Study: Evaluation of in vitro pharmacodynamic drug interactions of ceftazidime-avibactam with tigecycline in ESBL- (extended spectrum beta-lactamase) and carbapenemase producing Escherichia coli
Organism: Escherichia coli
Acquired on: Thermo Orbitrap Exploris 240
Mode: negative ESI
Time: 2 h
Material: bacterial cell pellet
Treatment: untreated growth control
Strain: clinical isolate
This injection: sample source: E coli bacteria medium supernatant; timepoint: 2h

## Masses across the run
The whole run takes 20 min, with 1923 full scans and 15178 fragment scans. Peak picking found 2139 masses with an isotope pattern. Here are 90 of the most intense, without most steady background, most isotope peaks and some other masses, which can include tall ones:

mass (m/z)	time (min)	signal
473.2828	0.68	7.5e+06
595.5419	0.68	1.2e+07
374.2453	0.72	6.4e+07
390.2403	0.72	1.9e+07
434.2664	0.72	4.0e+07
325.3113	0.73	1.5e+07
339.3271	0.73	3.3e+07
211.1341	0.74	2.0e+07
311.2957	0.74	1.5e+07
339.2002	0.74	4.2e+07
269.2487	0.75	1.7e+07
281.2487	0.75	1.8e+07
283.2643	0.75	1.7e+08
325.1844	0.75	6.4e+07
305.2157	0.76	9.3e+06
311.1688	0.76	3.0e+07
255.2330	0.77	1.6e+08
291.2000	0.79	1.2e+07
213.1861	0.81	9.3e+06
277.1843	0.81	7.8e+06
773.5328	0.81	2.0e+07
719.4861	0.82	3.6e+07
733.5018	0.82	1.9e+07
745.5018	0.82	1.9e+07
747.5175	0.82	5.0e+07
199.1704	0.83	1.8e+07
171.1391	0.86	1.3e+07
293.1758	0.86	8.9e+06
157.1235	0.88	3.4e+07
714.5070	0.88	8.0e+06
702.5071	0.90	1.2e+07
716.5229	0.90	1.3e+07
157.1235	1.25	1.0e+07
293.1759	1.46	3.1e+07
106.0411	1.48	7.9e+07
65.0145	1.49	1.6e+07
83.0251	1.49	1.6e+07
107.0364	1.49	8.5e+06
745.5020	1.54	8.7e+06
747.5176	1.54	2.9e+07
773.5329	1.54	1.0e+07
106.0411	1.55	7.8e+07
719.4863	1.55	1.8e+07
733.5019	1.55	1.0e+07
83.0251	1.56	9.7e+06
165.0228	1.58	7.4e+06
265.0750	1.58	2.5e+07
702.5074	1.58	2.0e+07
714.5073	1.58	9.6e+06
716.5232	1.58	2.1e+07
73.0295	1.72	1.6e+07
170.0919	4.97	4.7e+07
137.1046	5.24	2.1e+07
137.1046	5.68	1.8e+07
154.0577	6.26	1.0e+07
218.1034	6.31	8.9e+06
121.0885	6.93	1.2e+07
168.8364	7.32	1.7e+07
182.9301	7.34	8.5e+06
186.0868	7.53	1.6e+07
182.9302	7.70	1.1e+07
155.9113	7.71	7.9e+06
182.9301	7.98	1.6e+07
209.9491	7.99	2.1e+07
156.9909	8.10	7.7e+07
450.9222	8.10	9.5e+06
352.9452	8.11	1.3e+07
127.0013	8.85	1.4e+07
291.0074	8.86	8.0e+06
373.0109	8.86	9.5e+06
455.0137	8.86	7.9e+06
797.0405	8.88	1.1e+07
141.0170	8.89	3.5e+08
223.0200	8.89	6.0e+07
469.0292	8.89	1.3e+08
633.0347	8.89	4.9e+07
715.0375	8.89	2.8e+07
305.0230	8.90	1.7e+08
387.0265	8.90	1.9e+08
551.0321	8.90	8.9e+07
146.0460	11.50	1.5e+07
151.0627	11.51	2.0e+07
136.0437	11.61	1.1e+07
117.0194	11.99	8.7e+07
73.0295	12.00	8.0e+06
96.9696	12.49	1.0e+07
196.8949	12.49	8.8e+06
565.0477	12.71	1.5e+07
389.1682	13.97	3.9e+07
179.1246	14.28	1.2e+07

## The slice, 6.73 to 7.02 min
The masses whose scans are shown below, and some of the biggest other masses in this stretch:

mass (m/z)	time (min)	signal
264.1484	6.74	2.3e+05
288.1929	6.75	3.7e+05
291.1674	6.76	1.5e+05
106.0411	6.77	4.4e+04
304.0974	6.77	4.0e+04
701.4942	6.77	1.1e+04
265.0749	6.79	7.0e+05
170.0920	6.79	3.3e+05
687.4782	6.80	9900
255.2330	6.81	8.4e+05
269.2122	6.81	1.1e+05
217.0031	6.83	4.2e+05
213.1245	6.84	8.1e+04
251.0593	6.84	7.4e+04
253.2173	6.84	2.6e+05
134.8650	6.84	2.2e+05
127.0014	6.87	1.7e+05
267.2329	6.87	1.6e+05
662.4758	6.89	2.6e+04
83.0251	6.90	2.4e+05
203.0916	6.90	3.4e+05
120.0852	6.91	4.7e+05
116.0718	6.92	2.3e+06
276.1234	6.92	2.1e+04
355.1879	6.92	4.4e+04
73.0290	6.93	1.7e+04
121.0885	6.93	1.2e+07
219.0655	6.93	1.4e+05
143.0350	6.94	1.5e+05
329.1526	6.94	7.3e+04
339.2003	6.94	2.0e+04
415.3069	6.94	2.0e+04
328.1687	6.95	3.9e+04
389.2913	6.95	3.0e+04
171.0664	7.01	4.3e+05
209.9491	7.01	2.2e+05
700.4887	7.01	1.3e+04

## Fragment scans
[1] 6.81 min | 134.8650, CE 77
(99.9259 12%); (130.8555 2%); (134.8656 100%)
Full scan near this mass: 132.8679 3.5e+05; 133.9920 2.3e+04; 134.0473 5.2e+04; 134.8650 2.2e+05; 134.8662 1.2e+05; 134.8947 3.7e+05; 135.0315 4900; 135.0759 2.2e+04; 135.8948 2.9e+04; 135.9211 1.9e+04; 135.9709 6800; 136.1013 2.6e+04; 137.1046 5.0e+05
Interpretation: Likely inorganic or metal-containing ion. A better scan would help confirm this. The spectrum may be mixed.

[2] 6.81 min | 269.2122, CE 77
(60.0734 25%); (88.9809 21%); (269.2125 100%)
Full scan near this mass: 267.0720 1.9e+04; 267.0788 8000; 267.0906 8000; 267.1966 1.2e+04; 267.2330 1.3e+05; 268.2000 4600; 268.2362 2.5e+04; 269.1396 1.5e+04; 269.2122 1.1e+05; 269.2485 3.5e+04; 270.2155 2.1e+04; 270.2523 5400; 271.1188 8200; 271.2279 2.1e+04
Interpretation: Ion formula probably C16H29O3-. A better scan would help confirm this.

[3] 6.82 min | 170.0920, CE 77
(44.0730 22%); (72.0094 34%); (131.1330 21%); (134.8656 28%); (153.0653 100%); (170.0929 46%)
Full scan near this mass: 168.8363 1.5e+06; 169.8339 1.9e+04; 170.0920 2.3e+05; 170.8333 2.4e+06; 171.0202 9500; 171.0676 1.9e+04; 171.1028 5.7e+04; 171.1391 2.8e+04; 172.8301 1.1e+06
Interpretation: Precursor loses NH3 to 153.0653.

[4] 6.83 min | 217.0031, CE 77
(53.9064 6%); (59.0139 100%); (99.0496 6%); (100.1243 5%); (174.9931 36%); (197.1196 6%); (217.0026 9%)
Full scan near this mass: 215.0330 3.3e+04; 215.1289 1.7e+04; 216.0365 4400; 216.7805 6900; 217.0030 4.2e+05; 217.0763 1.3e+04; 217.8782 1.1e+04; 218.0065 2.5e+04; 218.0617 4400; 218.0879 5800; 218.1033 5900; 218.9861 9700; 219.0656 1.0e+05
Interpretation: Ion formula probably C4H9O8S-. Another ion of the same compound would help confirm this.
Annotated peaks:
- 217.0026 C4H9O8S- precursor
- 59.0139 C2H3O2-

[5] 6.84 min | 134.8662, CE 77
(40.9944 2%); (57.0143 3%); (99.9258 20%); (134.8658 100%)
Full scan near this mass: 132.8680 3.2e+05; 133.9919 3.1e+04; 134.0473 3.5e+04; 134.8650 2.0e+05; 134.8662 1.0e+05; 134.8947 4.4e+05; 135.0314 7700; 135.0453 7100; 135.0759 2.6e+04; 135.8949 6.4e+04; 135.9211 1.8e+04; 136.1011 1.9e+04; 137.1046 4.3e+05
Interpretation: Likely inorganic or metal-containing ion. A better scan would help confirm this. The spectrum may be mixed.

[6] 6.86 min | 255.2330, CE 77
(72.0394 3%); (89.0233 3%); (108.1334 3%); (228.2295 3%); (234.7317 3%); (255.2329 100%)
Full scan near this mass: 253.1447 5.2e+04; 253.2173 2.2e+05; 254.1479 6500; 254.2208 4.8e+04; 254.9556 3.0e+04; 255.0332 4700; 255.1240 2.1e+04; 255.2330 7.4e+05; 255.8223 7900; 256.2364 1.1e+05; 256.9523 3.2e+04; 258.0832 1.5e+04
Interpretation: Ion formula probably C16H31O2-.

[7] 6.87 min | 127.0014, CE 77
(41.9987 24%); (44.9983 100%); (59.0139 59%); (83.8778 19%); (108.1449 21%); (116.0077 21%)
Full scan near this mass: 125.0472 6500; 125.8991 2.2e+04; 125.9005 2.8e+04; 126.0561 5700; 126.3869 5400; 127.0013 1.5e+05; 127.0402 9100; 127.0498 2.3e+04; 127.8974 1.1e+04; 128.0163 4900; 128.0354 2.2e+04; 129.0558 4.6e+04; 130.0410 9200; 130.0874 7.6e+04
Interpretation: Probably not a sample metabolite as such: salt cluster ion, C3H4O4Na-.

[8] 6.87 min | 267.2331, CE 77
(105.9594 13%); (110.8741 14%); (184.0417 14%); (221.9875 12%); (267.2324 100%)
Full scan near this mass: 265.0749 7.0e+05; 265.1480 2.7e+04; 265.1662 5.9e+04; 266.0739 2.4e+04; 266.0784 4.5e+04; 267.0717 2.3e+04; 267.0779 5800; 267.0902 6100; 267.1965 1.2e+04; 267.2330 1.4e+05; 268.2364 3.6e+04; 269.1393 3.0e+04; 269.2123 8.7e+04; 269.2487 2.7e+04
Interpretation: Ion formula probably C17H31O2-.

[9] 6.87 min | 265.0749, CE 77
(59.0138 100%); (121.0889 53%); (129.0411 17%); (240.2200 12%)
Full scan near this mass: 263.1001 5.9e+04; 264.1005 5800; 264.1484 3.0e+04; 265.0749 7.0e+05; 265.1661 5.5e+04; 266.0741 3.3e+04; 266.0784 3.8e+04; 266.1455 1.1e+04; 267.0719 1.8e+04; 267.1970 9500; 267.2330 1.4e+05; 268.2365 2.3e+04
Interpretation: Likely formula C10H18O6S ([M-H]-, ion C10H17O6S-). A better scan would help confirm this.
Annotated peaks:
- 59.0138 C2H3O2-

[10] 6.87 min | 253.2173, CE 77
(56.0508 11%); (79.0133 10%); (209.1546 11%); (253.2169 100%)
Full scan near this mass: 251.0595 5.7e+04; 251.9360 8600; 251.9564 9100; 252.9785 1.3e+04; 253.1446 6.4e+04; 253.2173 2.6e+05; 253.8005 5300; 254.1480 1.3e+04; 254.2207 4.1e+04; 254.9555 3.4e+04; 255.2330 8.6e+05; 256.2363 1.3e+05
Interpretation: Tentatively the lipid FA 16:1 (C16H30O2, [M-H]-).

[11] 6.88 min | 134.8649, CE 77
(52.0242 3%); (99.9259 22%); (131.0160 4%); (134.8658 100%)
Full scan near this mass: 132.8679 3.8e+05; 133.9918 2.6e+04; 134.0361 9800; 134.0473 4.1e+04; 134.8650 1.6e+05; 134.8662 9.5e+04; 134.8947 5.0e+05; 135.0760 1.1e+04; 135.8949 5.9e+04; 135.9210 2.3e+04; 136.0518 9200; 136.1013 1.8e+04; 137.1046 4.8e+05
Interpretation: Likely inorganic or metal-containing ion. A better scan would help confirm this. The spectrum may be mixed.

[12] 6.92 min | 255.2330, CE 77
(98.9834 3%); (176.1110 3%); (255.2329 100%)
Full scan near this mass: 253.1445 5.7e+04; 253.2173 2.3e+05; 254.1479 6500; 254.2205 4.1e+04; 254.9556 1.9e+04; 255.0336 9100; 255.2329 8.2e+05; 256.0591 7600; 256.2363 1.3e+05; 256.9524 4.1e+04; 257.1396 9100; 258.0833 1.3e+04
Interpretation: Ion formula C16H31O2-; adduct and structure open. A better scan would help confirm this.

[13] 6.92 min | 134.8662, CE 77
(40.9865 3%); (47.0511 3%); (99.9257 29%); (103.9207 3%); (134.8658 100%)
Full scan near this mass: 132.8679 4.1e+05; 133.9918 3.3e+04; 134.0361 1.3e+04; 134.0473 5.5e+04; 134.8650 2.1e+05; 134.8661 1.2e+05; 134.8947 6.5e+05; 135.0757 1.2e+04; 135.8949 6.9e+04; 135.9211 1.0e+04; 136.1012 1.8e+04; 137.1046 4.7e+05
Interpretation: Likely inorganic or metal-containing ion. The spectrum may be mixed.

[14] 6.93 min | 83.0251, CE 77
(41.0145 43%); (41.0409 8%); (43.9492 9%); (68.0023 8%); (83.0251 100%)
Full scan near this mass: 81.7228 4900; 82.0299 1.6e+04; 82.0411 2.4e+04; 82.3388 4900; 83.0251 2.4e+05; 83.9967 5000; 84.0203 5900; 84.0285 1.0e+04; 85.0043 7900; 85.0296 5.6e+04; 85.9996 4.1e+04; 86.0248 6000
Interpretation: Likely formula C3H4N2O ([M-H]-, ion C3H3N2O-).
Annotated peaks:
- 83.0251 C3H3N2O- precursor
- 68.0023 C2N2O-•

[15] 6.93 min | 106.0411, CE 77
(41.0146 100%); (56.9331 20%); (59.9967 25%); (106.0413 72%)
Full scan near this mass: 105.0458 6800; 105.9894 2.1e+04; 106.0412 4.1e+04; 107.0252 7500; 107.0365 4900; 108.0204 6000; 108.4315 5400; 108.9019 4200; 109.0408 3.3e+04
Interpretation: Likely formula C5H5N3 ([M-H]-, ion C5H4N3-).

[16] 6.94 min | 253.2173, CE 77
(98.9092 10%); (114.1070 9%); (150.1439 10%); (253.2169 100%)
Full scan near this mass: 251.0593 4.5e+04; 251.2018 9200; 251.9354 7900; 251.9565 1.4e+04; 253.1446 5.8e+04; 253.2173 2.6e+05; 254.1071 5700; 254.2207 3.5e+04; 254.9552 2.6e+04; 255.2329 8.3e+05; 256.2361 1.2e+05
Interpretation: Ion formula C16H29O2-; adduct and structure open.

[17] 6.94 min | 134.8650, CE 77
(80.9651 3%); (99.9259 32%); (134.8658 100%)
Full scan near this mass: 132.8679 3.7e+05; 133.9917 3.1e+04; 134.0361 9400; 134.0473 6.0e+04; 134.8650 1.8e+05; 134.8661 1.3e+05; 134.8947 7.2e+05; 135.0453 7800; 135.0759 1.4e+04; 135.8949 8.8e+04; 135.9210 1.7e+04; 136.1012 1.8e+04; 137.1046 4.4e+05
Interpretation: Likely inorganic or metal-containing ion. The spectrum may be mixed.

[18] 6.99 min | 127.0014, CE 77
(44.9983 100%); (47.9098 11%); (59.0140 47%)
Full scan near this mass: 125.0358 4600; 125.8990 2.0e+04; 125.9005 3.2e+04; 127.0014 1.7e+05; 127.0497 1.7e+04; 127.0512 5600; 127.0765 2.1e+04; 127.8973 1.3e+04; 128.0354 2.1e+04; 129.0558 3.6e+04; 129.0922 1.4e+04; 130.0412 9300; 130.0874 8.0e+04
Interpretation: Probably not a sample metabolite as such: salt cluster ion, C3H4O4Na-. A better scan would help confirm this.

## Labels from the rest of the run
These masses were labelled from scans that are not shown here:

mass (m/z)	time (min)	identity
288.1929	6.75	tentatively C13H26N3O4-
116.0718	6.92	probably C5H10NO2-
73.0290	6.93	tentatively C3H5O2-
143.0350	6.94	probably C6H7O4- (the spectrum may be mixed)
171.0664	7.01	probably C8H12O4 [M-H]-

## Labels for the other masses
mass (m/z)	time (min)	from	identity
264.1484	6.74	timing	probably [M+Cl]- of the molecule that gives 288.1929 (tentatively C11H23N3O2)
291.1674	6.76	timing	probably [M+NO3]- of the molecule that gives 288.1929 (tentatively C11H23N3O2)
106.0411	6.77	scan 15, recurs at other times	probably C5H5N3 [M-H]- (perhaps background, or a peak's tail)
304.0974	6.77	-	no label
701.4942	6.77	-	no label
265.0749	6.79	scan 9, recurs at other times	probably C10H18O6S [M-H]- (perhaps background, or a peak's tail)
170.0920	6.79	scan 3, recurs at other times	no label (perhaps background, or a peak's tail)
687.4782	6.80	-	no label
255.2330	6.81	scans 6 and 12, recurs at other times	tentatively C16H31O2- (perhaps background, or a peak's tail)
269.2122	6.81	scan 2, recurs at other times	tentatively C16H29O3- (perhaps background, or a peak's tail)
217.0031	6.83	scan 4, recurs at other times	tentatively C4H9O8S- (perhaps background, or a peak's tail)
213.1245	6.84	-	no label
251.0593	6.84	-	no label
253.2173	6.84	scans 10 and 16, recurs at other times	tentatively FA 16:1, C16H30O2 [M-H]- (perhaps background, or a peak's tail)
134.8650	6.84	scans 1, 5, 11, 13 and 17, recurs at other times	probably an inorganic or metal-containing ion (perhaps background, or a peak's tail)
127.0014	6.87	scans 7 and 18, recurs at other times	probably a salt cluster ion (perhaps background, or a peak's tail)
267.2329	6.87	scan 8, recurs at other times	tentatively C17H31O2- (perhaps background, or a peak's tail)
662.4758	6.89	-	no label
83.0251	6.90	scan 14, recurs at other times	probably C3H4N2O [M-H]- (perhaps background, or a peak's tail)
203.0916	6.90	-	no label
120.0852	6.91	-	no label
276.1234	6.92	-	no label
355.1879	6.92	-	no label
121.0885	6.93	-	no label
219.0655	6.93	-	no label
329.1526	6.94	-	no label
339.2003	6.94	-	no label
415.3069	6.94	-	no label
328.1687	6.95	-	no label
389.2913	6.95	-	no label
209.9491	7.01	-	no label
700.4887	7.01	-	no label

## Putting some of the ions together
- At 6.75 min, 3 masses probably come from one molecule, C11H23N3O2: 288.1929 [M+CH3COO]-, 264.1484 [M+Cl]- and 291.1674 [M+NO3]-.